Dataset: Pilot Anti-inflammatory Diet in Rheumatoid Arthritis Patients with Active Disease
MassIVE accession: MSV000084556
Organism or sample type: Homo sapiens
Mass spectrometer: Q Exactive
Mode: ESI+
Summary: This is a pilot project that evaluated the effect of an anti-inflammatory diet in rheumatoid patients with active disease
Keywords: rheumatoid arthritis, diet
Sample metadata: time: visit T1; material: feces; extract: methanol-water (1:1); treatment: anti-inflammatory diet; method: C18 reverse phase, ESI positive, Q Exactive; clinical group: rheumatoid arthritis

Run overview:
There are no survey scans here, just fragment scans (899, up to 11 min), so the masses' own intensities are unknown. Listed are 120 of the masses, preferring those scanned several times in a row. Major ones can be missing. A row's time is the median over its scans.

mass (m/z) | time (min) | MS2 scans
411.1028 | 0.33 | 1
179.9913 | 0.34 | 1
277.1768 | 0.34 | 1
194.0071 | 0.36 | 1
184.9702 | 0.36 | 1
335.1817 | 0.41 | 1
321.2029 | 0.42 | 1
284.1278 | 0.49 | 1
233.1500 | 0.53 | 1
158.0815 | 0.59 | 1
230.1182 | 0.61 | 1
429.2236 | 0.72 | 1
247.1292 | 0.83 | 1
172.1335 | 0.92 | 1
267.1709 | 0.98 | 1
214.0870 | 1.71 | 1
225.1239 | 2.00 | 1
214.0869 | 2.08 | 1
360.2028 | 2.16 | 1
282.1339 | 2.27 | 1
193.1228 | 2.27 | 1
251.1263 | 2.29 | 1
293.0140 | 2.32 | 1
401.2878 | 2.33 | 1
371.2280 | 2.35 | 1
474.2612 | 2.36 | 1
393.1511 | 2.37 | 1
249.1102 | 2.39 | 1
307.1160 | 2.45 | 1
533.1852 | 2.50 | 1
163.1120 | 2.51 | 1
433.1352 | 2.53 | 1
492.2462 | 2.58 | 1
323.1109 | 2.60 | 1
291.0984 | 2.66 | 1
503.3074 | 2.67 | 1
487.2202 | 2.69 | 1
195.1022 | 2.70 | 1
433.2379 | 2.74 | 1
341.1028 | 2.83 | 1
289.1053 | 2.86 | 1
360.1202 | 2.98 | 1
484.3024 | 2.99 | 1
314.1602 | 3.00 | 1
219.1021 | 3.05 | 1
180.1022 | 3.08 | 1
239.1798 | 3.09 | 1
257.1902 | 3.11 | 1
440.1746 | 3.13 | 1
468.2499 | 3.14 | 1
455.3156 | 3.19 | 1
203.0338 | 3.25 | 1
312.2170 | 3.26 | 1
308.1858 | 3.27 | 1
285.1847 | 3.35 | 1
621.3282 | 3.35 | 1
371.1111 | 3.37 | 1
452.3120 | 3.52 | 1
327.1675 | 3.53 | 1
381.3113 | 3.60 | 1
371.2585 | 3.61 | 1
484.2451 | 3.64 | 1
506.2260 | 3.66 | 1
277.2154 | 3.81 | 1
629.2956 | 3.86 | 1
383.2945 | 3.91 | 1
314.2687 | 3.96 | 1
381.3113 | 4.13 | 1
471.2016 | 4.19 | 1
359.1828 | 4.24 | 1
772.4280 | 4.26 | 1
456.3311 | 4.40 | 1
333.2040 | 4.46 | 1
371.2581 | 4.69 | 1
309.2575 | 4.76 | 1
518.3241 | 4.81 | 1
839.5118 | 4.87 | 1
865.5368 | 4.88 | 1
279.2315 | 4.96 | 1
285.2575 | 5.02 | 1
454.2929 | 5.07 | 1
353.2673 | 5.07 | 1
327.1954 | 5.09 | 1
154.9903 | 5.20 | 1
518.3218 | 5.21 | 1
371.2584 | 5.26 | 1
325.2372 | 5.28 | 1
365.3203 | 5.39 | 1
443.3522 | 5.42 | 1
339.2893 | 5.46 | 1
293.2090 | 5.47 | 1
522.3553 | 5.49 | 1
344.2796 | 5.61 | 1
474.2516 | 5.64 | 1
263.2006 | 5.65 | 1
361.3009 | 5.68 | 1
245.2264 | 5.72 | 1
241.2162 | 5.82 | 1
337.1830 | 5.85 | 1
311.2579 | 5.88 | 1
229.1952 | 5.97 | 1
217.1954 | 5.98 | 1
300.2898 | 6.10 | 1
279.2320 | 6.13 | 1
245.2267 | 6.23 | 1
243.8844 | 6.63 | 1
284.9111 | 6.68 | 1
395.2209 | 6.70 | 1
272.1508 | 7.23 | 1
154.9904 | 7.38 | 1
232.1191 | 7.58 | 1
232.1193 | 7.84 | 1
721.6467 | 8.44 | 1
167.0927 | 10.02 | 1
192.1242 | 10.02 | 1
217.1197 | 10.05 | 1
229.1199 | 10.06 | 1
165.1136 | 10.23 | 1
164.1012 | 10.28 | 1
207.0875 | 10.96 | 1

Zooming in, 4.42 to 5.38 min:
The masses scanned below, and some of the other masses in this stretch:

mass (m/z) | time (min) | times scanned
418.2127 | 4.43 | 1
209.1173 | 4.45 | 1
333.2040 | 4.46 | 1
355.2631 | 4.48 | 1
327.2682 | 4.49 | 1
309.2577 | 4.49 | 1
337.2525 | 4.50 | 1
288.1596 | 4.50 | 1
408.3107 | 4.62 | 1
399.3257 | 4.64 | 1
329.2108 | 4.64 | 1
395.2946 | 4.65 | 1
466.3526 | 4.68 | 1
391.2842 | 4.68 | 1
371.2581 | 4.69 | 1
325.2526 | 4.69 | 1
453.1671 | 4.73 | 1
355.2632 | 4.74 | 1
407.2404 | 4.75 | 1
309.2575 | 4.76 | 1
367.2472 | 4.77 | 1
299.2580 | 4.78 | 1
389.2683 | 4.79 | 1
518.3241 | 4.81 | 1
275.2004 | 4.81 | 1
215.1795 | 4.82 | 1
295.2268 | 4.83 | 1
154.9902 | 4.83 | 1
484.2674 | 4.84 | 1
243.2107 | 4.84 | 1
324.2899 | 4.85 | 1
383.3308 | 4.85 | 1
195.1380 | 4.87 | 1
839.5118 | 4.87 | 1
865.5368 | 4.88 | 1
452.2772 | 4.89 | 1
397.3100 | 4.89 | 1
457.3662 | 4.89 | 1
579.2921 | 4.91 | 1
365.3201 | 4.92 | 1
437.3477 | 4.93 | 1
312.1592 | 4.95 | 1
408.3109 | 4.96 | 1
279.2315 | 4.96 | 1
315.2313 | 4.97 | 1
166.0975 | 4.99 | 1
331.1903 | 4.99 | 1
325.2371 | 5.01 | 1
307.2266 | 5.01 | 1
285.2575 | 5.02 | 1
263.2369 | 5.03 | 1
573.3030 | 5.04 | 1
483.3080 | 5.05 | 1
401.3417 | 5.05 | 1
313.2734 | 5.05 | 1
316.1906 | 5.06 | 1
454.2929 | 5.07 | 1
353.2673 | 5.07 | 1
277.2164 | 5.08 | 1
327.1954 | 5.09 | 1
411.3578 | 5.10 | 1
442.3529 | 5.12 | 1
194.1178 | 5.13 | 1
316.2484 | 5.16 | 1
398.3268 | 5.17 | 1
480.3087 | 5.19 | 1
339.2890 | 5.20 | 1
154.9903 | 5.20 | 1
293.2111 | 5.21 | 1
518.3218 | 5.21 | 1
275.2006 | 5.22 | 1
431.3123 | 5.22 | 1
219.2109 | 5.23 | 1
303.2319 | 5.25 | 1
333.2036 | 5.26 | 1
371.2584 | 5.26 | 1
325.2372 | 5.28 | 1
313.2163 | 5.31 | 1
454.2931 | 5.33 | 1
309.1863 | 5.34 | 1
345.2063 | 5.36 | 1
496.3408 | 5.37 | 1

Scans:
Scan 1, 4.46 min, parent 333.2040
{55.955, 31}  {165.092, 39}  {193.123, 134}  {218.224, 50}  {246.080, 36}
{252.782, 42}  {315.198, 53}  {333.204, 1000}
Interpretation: Ion formula C18H30NaO4+; adduct and structure open. Another ion of the same compound would help confirm this.

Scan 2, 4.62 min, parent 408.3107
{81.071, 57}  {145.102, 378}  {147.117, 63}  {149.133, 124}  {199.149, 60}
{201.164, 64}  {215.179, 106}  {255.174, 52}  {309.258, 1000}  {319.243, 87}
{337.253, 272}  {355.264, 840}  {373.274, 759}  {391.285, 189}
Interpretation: C24H38O4, [M+NH4]+: 12-Ketolithocholic acid or an isomer (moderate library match). CC(CCC(=O)O)C1CCC2C3CCC4CC(O)CCC4(C)C3CC(=O)C12C. Belongs to Lipids and lipid-like molecules > Steroids and steroid derivatives.
Fragment ions: 391.285 C24H39O4+ (NH3 lost) | 373.274 C24H37O3+ (H2O + NH3 lost) | 355.264 C24H35O2+ (2 H2O + NH3 lost) | 337.253 C24H33O+ | 309.258 C23H33+ | 215.179 C16H23+ | 201.164 C15H21+ | 199.149 C15H19+ | 149.133 C11H17+ | 147.117 C11H15+ | 145.102 C11H13+ | 81.071 C6H9+

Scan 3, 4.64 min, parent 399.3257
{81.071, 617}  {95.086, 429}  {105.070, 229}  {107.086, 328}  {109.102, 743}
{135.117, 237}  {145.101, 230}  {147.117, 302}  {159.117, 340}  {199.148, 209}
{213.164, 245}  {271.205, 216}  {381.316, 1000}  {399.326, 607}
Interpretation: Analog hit: 22R-hydroxycholesterol (LMST01010086) | CC(C)CCC(O)C(C)C1CCC2C3CC=C4CC(O)CCC4(C)C3CCC12C | [M+H-H2O]+ | delta +13.9793 | +O -H2. Ion formula C27H43O2+. Likely change: CH2 oxidized to a carbonyl. The scaffold is a hypothesis.
Fragment ions: 399.326 C27H43O2+ precursor | 381.316 C27H41O+ (H2O lost) | 213.164 C16H21+ | 199.148 C15H19+ | 159.117 C12H15+ | 147.117 C11H15+ | 145.101 C11H13+ | 135.117 C10H15+ | 109.102 C8H13+ | 107.086 C8H11+ | 105.070 C8H9+ | 95.086 C7H11+ | 81.071 C6H9+

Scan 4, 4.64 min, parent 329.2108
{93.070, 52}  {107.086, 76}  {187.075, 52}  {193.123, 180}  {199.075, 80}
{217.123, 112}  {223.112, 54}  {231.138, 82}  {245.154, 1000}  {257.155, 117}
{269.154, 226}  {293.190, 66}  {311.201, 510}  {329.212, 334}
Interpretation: Ion formula C21H29O3+; adduct and structure open. (p = 1.00).
Fragment ions: 329.212 C21H29O3+ precursor | 311.201 C21H27O2+ (H2O lost) | 293.190 C21H25O+ (2 H2O lost) | 269.154 C18H21O2+ (C3H8O lost) | 257.155 C17H21O2+ (C4H8O lost) | 245.154 C16H21O2+ (C5H8O lost) | 217.123 C14H17O2+ | 199.075 C13H11O2+ | 193.123 C12H17O2+ | 187.075 C12H11O2+ | 107.086 C8H11+ | 93.070 C7H9+

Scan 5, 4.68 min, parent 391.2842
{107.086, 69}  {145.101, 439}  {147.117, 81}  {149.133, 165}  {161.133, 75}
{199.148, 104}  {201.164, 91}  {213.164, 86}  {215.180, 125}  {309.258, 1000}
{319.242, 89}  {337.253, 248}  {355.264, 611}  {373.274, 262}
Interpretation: Comes out with scan 2, and the two masses fit one molecule, C24H38O4, as [M+NH4]+ there and [M+H]+ here. [M+H]+ of 12-Ketolithocholic acid (C24H38O4); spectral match. CC(CCC(=O)O)C1CCC2C3CCC4CC(O)CCC4(C)C3CC(=O)C12C. Compound class: Lipids and lipid-like molecules > Steroids and steroid derivatives.
Fragment ions: 373.274 C24H37O3+ (H2O lost) | 355.264 C24H35O2+ (2 H2O lost) | 337.253 C24H33O+ (3 H2O lost) | 319.242 C24H31+ | 309.258 C23H33+ | 215.180 C16H23+ | 213.164 C16H21+ | 201.164 C15H21+ | 199.148 C15H19+ | 161.133 C12H17+ | 149.133 C11H17+ | 147.117 C11H15+ | 145.101 C11H13+ | 107.086 C8H11+

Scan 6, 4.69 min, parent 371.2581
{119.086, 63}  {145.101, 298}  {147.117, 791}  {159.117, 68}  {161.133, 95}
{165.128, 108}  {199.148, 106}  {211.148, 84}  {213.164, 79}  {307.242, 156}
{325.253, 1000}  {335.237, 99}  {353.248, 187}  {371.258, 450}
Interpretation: Ion formula C24H35O3+; adduct and structure open. (p = 1.00). Likely class: Steroids and steroid derivatives. Possibly formed in the source.
Fragment ions: 371.258 C24H35O3+ precursor | 353.248 C24H33O2+ (H2O lost) | 335.237 C24H31O+ (2 H2O lost) | 325.253 C23H33O+ (CH2O2 lost) | 307.242 C23H31+ (CH2O2 + H2O lost) | 213.164 C16H21+ | 211.148 C16H19+ | 199.148 C15H19+ | 165.128 C11H17O+ | 161.133 C12H17+ | 159.117 C12H15+ | 147.117 C11H15+ | 145.101 C11H13+ | 119.086 C9H11+

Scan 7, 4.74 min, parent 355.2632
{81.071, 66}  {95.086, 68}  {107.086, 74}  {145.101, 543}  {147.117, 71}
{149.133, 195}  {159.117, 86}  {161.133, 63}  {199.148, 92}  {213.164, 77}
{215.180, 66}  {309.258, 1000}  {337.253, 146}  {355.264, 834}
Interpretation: Comes out with scan 5, and together they fit one molecule, C24H38O4, as [M+H]+ there and [M+H-2H2O]+ here. So this ion is probably C24H35O2+.
Fragment ions: 355.264 C24H35O2+ precursor | 337.253 C24H33O+ (H2O lost) | 309.258 C23H33+ (CH2O2 lost) | 215.180 C16H23+ | 213.164 C16H21+ | 199.148 C15H19+ | 161.133 C12H17+ | 159.117 C12H15+ | 149.133 C11H17+ | 147.117 C11H15+ | 145.101 C11H13+ | 107.086 C8H11+ | 95.086 C7H11+ | 81.071 C6H9+

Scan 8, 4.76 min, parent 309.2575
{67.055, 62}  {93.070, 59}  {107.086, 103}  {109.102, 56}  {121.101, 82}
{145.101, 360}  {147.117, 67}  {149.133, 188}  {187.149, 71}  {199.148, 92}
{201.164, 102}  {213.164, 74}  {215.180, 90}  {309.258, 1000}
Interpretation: Ion formula probably C23H33+. (p = 0.58).
Fragment ions: 309.258 C23H33+ precursor | 215.180 C16H23+ (C7H10 lost) | 213.164 C16H21+ (C7H12 lost) | 201.164 C15H21+ | 199.148 C15H19+ | 187.149 C14H19+ | 149.133 C11H17+ | 147.117 C11H15+ | 145.101 C11H13+ | 121.101 C9H13+ | 109.102 C8H13+ | 107.086 C8H11+ | 93.070 C7H9+ | 67.055 C5H7+

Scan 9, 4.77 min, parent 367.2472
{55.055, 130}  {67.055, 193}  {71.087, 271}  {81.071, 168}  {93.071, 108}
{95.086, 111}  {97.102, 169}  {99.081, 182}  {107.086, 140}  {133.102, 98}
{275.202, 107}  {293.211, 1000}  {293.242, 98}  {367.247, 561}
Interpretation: Ion formula C21H35O5+; adduct and structure open. (p = 0.96).
Fragment ions: 367.247 C21H35O5+ precursor | 293.211 C18H29O3+ (C3H6O2 lost) | 275.202 C18H27O2+ (C3H8O3 lost) | 133.102 C10H13+ | 107.086 C8H11+ | 99.081 C6H11O+ | 97.102 C7H13+ | 95.086 C7H11+ | 93.071 C7H9+ | 81.071 C6H9+ | 71.087 C5H11+ | 67.055 C5H7+ | 55.055 C4H7+

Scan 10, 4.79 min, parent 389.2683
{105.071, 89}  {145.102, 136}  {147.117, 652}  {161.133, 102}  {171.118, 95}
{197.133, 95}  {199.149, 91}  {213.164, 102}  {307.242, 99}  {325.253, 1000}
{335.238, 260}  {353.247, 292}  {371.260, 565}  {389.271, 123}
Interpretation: Ion formula C24H37O4+; adduct and structure open. (p = 1.00). Likely class: Steroids and steroid derivatives.
Fragment ions: 389.271 C24H37O4+ precursor | 371.260 C24H35O3+ (H2O lost) | 335.238 C24H31O+ (3 H2O lost) | 325.253 C23H33O+ (CH2O2 + H2O lost) | 199.149 C15H19+ | 197.133 C15H17+ | 171.118 C13H15+ | 161.133 C12H17+ | 147.117 C11H15+ | 145.102 C11H13+ | 105.071 C8H9+

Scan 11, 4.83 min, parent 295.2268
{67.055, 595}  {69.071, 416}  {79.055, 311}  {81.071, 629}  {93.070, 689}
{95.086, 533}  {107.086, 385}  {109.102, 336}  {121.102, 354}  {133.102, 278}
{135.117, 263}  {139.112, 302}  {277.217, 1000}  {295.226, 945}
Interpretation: C18H30O3, seen as [M+H]+: FA 18:3;O. Compound class: fatty acid.
Fragment ions: 295.226 C18H31O3+ precursor | 277.217 C18H29O2+ (H2O lost) | 135.117 C10H15+ | 133.102 C10H13+ | 121.102 C9H13+ | 109.102 C8H13+ | 107.086 C8H11+ | 95.086 C7H11+ | 93.070 C7H9+ | 81.071 C6H9+ | 79.055 C6H7+ | 69.071 C5H9+ | 67.055 C5H7+

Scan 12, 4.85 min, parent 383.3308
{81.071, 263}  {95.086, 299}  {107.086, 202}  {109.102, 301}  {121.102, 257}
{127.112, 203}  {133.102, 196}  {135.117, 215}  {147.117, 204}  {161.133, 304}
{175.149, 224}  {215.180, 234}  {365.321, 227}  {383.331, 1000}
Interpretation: C27H44O2, seen as [M+H-H2O]+. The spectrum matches 24-oxocholesterol (LMST01010133), CC(C)C(=O)CCC(C)C1CCC2C3CC=C4CC(O)CCC4(C)C3CCC12C (MSI level 2). (Lipids and lipid-like molecules > Steroids and steroid derivatives).
Fragment ions: 383.331 C27H43O+ precursor | 365.321 C27H41+ (H2O lost) | 215.180 C16H23+ | 175.149 C13H19+ | 161.133 C12H17+ | 147.117 C11H15+ | 135.117 C10H15+ | 133.102 C10H13+ | 127.112 C8H15O+ (*C(C)CCC(=O)C(C)C) | 121.102 C9H13+ | 109.102 C8H13+ | 107.086 C8H11+ | 95.086 C7H11+ | 81.071 C6H9+

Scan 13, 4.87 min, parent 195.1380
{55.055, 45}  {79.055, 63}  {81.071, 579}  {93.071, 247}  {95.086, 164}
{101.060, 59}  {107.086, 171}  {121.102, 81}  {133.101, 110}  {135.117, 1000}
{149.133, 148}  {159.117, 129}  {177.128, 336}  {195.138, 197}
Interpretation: Ion formula C12H19O2+; adduct and structure open. (p = 1.00).
Fragment ions: 195.138 C12H19O2+ precursor | 177.128 C12H17O+ (H2O lost) | 159.117 C12H15+ (2 H2O lost) | 149.133 C11H17+ (CH2O2 lost) | 135.117 C10H15+ (C2H4O2 lost) | 133.101 C10H13+ (C2H6O2 lost) | 121.102 C9H13+ (C3H6O2 lost) | 107.086 C8H11+ (C4H8O2 lost) | 101.060 C5H9O2+ (C7H10 lost) | 95.086 C7H11+ | 93.071 C7H9+ | 81.071 C6H9+ | 79.055 C6H7+ | 55.055 C4H7+

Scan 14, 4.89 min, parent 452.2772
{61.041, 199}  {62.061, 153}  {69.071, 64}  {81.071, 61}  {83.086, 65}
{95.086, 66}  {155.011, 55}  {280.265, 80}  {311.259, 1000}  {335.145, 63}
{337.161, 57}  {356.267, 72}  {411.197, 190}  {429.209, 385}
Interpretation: lysophosphatidylethanolamine; LPE 16:1; C21H42NO7P; [M+H]+.
Fragment ions: 311.259 C19H35O3+ | 280.265 C18H34NO+ | 155.011 C3H8O5P+ | 95.086 C7H11+ | 83.086 C6H11+ | 81.071 C6H9+ | 69.071 C5H9+ | 62.061 C2H8NO+

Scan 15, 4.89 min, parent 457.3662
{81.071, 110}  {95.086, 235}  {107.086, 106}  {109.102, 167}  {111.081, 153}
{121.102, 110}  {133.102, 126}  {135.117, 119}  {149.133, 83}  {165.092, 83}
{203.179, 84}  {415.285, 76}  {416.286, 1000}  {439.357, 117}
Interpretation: Likely formula C30H48O3 ([M+H]+, ion C30H49O3+). (p = 0.73).
Fragment ions: 439.357 C30H47O2+ (H2O lost) | 203.179 C15H23+ | 165.092 C10H13O2+ | 149.133 C11H17+ | 135.117 C10H15+ | 133.102 C10H13+ | 121.102 C9H13+ | 111.081 C7H11O+ | 109.102 C8H13+ | 107.086 C8H11+ | 95.086 C7H11+ | 81.071 C6H9+

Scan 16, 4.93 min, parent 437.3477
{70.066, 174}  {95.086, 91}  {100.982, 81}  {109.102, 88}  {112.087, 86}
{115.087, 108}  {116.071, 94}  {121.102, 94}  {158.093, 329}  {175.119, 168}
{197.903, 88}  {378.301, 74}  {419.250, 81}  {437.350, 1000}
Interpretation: Tentatively the lipid FA 18:2 amide of arginine (C24H44N4O3, [M+H]+). (p = 0.56).
Fragment ions: 437.350 C24H45N4O3+ precursor | 378.301 C23H40NO3+ (CH5N3 lost) | 175.119 C6H15N4O2+ | 158.093 C6H12N3O2+ | 121.102 C9H13+ | 116.071 C5H10NO2+ | 115.087 C5H11N2O+ | 112.087 C5H10N3+ | 109.102 C8H13+ | 95.086 C7H11+ | 70.066 C4H8N+

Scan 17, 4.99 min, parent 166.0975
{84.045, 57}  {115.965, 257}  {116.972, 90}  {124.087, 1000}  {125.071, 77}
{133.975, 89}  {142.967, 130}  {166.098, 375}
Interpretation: Likely formula C8H11N3O ([M+H]+, ion C8H12N3O+). (p = 0.92).
Fragment ions: 166.098 C8H12N3O+ precursor | 125.071 C6H9N2O+ (C2H3N lost) | 124.087 C6H10N3+ (C2H2O lost) | 84.045 C4H6NO+ (C4H6N2 lost)

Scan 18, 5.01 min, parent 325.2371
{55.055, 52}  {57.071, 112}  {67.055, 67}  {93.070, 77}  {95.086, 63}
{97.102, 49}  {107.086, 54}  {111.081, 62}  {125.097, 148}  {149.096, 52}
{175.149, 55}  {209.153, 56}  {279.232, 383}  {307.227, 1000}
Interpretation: Likely formula C19H32O4 ([M+H]+, ion C19H33O4+). (p = 0.97).
Fragment ions: 307.227 C19H31O3+ (H2O lost) | 279.232 C18H31O2+ (CH2O2 lost) | 175.149 C13H19+ | 149.096 C10H13O+ | 125.097 C8H13O+ | 111.081 C7H11O+ | 107.086 C8H11+ | 97.102 C7H13+ | 95.086 C7H11+ | 93.070 C7H9+ | 67.055 C5H7+ | 57.071 C4H9+ | 55.055 C4H7+

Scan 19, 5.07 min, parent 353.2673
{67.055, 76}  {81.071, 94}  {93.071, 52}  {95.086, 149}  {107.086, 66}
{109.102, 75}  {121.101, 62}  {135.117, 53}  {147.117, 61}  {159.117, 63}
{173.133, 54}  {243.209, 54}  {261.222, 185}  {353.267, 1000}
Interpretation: Tentative: MG 18:3 (C21H36O4, [M+H]+). (monoacylglycerol).
Fragment ions: 353.267 C21H37O4+ precursor | 261.222 C18H29O+ (C3H8O3 lost) | 173.133 C13H17+ | 159.117 C12H15+ | 147.117 C11H15+ | 135.117 C10H15+ | 121.101 C9H13+ | 109.102 C8H13+ | 107.086 C8H11+ | 95.086 C7H11+ | 93.071 C7H9+ | 81.071 C6H9+ | 67.055 C5H7+

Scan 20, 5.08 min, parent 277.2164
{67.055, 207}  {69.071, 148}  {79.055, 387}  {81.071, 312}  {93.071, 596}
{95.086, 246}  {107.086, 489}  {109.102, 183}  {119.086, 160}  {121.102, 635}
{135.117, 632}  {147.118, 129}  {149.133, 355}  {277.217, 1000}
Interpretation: Ion formula C18H29O2+; adduct and structure open. (p = 1.00).
Fragment ions: 277.217 C18H29O2+ precursor | 149.133 C11H17+ | 147.118 C11H15+ | 135.117 C10H15+ | 121.102 C9H13+ | 119.086 C9H11+ | 109.102 C8H13+ | 107.086 C8H11+ | 95.086 C7H11+ | 93.071 C7H9+ | 81.071 C6H9+ | 79.055 C6H7+ | 69.071 C5H9+ | 67.055 C5H7+

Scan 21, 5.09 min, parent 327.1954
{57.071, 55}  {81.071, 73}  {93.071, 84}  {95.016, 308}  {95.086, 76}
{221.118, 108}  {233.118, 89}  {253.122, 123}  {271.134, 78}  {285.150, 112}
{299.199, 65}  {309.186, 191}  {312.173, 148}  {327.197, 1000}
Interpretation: Ion formula C21H27O3+; adduct and structure open. (p = 0.90).
Fragment ions: 327.197 C21H27O3+ precursor | 312.173 C20H24O3+• | 309.186 C21H25O2+ (H2O lost) | 285.150 C18H21O3+ (C3H6 lost) | 271.134 C17H19O3+ (C4H8 lost) | 233.118 C14H17O3+ (C7H10 lost) | 221.118 C13H17O3+ | 95.086 C7H11+ | 93.071 C7H9+ | 81.071 C6H9+ | 57.071 C4H9+

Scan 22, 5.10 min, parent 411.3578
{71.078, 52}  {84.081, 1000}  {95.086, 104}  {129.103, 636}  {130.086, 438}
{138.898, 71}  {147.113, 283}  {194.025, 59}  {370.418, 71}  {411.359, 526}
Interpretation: Likely formula C24H46N2O3 ([M+H]+, ion C24H47N2O3+). (p = 0.99). Likely class: Carboxylic acids and derivatives.
Fragment ions: 411.359 C24H47N2O3+ precursor | 147.113 C6H15N2O2+ | 130.086 C6H12NO2+ | 129.103 C6H13N2O+ | 95.086 C7H11+ | 84.081 C5H10N+

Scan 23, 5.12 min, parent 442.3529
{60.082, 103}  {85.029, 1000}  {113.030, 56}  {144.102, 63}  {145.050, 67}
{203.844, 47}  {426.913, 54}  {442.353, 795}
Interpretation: CAR 18:1;O, C25H47NO5, [M+H]+; acylcarnitine by its class-specific fragments. The places of the oxygens and of any double bond are not determined.
Fragment ions: 442.353 C25H48NO5+ precursor | 145.050 C6H9O4+ | 144.102 C7H14NO2+ | 85.029 C4H5O2+ | 60.082 C3H10N+

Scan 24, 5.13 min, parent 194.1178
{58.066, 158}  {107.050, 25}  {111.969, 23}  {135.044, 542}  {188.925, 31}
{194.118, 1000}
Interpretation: Tentatively (4-carboxyphenyl)methyl-trimethylazanium, C[N+](C)(C)Cc1ccc(C(=O)O)cc1 (C11H16NO2, [M]+). (p = 0.58).
Candidates for C11H16NO2 [M]+, with the chance of each: 0.58 (4-carboxyphenyl)methyl-trimethylazanium, C[N+](C)(C)Cc1ccc(C(=O)O)cc1 | 0.06 (3-carboxyphenyl)methyl-trimethylazanium, C[N+](C)(C)Cc1cccc(C(=O)O)c1 | 0.36 none of these
Fragment ions: 194.118 C11H16NO2+ precursor | 135.044 C8H7O2+ (C3H9N lost) | 107.050 C7H7O+ (C4H9NO lost) | 58.066 C3H8N+

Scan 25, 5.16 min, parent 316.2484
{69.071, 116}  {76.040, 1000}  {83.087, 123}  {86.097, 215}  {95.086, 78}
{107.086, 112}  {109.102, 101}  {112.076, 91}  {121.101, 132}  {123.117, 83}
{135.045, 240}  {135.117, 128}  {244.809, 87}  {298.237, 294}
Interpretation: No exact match. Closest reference: 3-hydroxytetradecanoyl glycine, CCCCCCCCCCCC(O)CC(=O)NCC(=O)O ([M+H]+ 302.2326), shifted by +14.0157 (+CH2). That gives C17H33NO4 ([M+H]+). The formula is firmer than the structure.
Fragment ions: 135.117 C10H15+ | 123.117 C9H15+ | 121.101 C9H13+ | 109.102 C8H13+ | 107.086 C8H11+ | 95.086 C7H11+ | 83.087 C6H11+ | 76.040 C2H6NO2+ | 69.071 C5H9+

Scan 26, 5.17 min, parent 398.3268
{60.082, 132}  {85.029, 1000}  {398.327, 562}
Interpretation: Ion formula C23H44NO4+; adduct and structure open. (p = 1.00). Likely class: Fatty Acyls.
Fragment ions: 398.327 C23H44NO4+ precursor | 85.029 C4H5O2+ | 60.082 C3H10N+

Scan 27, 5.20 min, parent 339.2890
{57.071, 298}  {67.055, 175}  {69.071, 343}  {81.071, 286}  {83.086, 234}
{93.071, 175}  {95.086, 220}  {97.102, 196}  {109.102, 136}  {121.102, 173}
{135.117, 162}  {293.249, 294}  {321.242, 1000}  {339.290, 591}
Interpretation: Ion formula C21H39O3+; adduct and structure open. Possibly formed in the source. (p = 0.98).
Fragment ions: 339.290 C21H39O3+ precursor | 293.249 C19H33O2+ (C2H6O lost) | 135.117 C10H15+ | 121.102 C9H13+ | 109.102 C8H13+ | 97.102 C7H13+ | 95.086 C7H11+ | 93.071 C7H9+ | 83.086 C6H11+ | 81.071 C6H9+ | 69.071 C5H9+ | 67.055 C5H7+ | 57.071 C4H9+

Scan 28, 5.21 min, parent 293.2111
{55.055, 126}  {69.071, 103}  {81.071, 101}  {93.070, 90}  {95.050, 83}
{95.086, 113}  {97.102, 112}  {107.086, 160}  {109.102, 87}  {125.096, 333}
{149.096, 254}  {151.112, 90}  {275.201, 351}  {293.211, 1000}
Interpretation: Ion formula C18H29O3+; adduct and structure open. (p = 1.00). Likely class: Fatty Acyls.
Fragment ions: 293.211 C18H29O3+ precursor | 275.201 C18H27O2+ (H2O lost) | 151.112 C10H15O+ | 149.096 C10H13O+ | 125.096 C8H13O+ | 109.102 C8H13+ | 107.086 C8H11+ | 97.102 C7H13+ | 95.086 C7H11+ | 95.050 C6H7O+ | 93.070 C7H9+ | 81.071 C6H9+ | 69.071 C5H9+ | 55.055 C4H7+

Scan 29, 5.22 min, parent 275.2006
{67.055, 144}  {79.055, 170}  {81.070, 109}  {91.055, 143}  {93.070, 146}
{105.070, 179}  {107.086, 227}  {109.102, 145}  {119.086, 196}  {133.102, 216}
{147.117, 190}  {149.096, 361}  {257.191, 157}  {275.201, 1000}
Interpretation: Ion formula C18H27O2+; adduct and structure open. (p = 1.00). Likely class: Fatty Acyls.
Fragment ions: 275.201 C18H27O2+ precursor | 257.191 C18H25O+ (H2O lost) | 149.096 C10H13O+ | 147.117 C11H15+ | 133.102 C10H13+ | 119.086 C9H11+ | 109.102 C8H13+ | 107.086 C8H11+ | 105.070 C8H9+ | 93.070 C7H9+ | 91.055 C7H7+ | 81.070 C6H9+ | 79.055 C6H7+ | 67.055 C5H7+

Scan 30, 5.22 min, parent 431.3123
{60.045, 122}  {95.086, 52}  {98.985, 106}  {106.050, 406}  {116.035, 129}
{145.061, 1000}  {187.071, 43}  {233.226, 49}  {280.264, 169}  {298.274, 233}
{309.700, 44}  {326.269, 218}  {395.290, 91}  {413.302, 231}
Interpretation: Likely formula C22H42N2O6 ([M+H]+, ion C22H43N2O6+). (p = 0.99). Likely class: Carboxylic acids and derivatives.
Fragment ions: 413.302 C22H41N2O5+ (H2O lost) | 326.269 C19H36NO3+ | 298.274 C18H36NO2+ | 280.264 C18H34NO+ | 187.071 C7H11N2O4+ | 145.061 C5H9N2O3+ | 116.035 C4H6NO3+ | 106.050 C3H8NO3+ | 95.086 C7H11+ | 60.045 C2H6NO+

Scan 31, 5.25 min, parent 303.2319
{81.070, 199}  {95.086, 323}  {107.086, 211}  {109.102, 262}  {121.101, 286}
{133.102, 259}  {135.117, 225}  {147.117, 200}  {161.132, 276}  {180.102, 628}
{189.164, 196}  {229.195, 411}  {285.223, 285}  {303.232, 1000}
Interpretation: Ion formula C20H31O2+; adduct and structure open. (p = 1.00).
Fragment ions: 303.232 C20H31O2+ precursor | 285.223 C20H29O+ (H2O lost) | 229.195 C17H25+ (C3H6O2 lost) | 189.164 C14H21+ | 161.132 C12H17+ | 147.117 C11H15+ | 135.117 C10H15+ | 133.102 C10H13+ | 121.101 C9H13+ | 109.102 C8H13+ | 107.086 C8H11+ | 95.086 C7H11+ | 81.070 C6H9+

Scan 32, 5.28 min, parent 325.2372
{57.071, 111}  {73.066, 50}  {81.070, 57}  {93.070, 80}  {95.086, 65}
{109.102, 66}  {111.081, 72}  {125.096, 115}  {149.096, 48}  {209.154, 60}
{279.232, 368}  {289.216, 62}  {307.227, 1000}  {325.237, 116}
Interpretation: Likely formula C19H32O4 ([M+H]+, ion C19H33O4+). (p = 0.96).
Fragment ions: 325.237 C19H33O4+ precursor | 307.227 C19H31O3+ (H2O lost) | 289.216 C19H29O2+ (2 H2O lost) | 279.232 C18H31O2+ (CH2O2 lost) | 209.154 C13H21O2+ | 149.096 C10H13O+ | 125.096 C8H13O+ | 111.081 C7H11O+ | 109.102 C8H13+ | 95.086 C7H11+ | 93.070 C7H9+ | 81.070 C6H9+ | 73.066 C4H9O+ | 57.071 C4H9+

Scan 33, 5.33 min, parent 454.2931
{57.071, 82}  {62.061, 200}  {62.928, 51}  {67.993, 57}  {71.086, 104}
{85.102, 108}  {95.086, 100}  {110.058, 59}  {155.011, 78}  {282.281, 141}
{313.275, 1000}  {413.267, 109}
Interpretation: Lipid: LPE 16:0 (C21H44NO7P, [M+H]+). The spectrum gives chain length, not branching or attachment site.
Fragment ions: 413.267 C19H42O7P+ (C2H3N lost) | 313.275 C19H37O3+ | 282.281 C18H36NO+ | 155.011 C3H8O5P+ | 95.086 C7H11+ | 85.102 C6H13+ | 71.086 C5H11+ | 62.061 C2H8NO+ | 57.071 C4H9+

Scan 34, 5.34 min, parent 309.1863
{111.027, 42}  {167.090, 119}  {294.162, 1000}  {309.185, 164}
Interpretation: Ion formula probably C21H25O2+. Another ion of the same compound would help confirm this. (p = 0.68).
Fragment ions: 309.185 C21H25O2+ precursor | 294.162 C20H22O2+•

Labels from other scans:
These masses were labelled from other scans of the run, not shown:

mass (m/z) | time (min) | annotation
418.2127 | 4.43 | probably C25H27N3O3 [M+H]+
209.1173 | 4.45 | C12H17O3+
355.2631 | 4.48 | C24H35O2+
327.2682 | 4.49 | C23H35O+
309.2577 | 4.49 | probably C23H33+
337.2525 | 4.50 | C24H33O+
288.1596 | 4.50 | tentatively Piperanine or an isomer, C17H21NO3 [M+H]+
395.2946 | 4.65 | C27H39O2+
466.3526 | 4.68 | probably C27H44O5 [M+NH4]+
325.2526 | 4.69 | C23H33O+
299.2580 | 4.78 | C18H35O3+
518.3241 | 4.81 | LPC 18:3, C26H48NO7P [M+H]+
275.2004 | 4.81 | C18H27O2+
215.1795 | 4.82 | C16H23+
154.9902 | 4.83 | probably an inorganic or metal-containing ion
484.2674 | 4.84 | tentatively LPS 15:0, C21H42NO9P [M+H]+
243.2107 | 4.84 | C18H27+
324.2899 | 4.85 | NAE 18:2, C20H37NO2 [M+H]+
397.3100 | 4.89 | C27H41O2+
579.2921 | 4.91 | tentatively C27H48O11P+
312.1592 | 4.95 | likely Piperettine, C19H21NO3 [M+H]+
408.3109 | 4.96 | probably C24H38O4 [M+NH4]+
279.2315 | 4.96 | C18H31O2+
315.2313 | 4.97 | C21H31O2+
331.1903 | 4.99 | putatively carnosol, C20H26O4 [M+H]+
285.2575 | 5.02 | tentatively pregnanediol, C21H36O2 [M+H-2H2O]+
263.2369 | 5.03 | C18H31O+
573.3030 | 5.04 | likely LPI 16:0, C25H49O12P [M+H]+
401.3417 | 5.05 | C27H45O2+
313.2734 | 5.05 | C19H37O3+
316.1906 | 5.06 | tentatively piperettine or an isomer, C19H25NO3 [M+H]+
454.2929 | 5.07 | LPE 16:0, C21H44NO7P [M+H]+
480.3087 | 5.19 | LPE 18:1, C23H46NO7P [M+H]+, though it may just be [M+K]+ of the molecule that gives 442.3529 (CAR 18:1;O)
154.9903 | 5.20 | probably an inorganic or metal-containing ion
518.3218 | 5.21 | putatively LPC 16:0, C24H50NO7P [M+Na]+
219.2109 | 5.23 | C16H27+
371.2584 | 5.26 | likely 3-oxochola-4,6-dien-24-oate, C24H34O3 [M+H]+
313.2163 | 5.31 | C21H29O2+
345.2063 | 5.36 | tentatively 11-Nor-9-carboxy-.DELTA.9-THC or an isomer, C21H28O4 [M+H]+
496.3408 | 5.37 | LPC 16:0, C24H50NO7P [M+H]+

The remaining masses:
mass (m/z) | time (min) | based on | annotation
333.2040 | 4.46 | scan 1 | probably C18H30NaO4+
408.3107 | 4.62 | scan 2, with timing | probably [M+NH4]+ of the molecule that gives 391.2842 (putatively 12-Ketolithocholic acid)
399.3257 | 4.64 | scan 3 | C27H43O2+
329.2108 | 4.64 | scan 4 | C21H29O3+
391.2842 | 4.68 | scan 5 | putatively 12-Ketolithocholic acid, C24H38O4 [M+H]+
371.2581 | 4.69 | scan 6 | C24H35O3+
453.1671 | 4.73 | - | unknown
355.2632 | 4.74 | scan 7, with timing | probably [M+H-2H2O]+ of the molecule that gives 391.2842 (putatively 12-Ketolithocholic acid)
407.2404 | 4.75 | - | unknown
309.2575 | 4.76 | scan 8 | tentatively C23H33+
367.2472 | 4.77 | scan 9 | C21H35O5+
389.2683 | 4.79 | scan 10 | C24H37O4+
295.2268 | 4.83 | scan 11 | putatively FA 18:3;O, C18H30O3 [M+H]+
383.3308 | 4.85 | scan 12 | putatively 24-oxocholesterol (LMST01010133), C27H44O2 [M+H-H2O]+
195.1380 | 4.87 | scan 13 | C12H19O2+
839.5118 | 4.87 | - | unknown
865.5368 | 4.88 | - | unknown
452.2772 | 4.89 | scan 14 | LPE 16:1, C21H42NO7P [M+H]+
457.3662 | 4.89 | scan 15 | probably C30H48O3 [M+H]+
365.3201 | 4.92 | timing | probably [M+H-2H2O]+ of the molecule that gives 383.3308 (putatively 24-oxocholesterol (LMST01010133))
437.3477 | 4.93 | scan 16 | tentatively FA 18:2 amide of arginine, C24H44N4O3 [M+H]+
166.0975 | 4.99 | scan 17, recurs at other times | probably C8H11N3O [M+H]+ (perhaps background, or a peak's tail)
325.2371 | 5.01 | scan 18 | probably C19H32O4 [M+H]+
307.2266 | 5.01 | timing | probably [M+H-H2O]+ of the molecule that gives 325.2371 (C19H32O4)
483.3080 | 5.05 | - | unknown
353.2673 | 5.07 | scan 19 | tentatively MG 18:3 or an isomer, C21H36O4 [M+H]+
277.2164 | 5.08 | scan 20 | C18H29O2+
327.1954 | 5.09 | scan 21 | C21H27O3+
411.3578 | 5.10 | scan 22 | probably C24H46N2O3 [M+H]+
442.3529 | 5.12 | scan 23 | CAR 18:1;O, C25H47NO5 [M+H]+
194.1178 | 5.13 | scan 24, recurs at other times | tentatively (4-carboxyphenyl)methyl-trimethylazanium, C11H16NO2 [M]+, usually a lab contaminant (perhaps background, or a peak's tail)
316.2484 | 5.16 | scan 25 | probably C17H33NO4 [M+H]+
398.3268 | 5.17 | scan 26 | C23H44NO4+
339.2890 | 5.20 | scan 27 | C21H39O3+
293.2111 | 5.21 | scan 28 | C18H29O3+
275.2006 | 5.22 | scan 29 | C18H27O2+
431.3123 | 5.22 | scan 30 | probably C22H42N2O6 [M+H]+
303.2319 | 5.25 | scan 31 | C20H31O2+
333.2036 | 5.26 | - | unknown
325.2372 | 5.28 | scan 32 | probably C19H32O4 [M+H]+
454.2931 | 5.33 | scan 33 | LPE 16:0, C21H44NO7P [M+H]+
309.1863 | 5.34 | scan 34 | tentatively C21H25O2+

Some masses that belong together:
- At 4.68 min, 3 masses probably come from one molecule, putatively 12-Ketolithocholic acid (C24H38O4): 391.2842 [M+H]+, 408.3107 [M+NH4]+ and 355.2632 [M+H-2H2O]+.
- At 4.85 min, 2 masses probably come from one molecule, putatively 24-oxocholesterol (LMST01010133) (C27H44O2): 383.3308 [M+H-H2O]+ and 365.3201 [M+H-2H2O]+.
- At 5.01 min, 2 masses probably come from one molecule, C19H32O4: 325.2371 [M+H]+ and 307.2266 [M+H-H2O]+.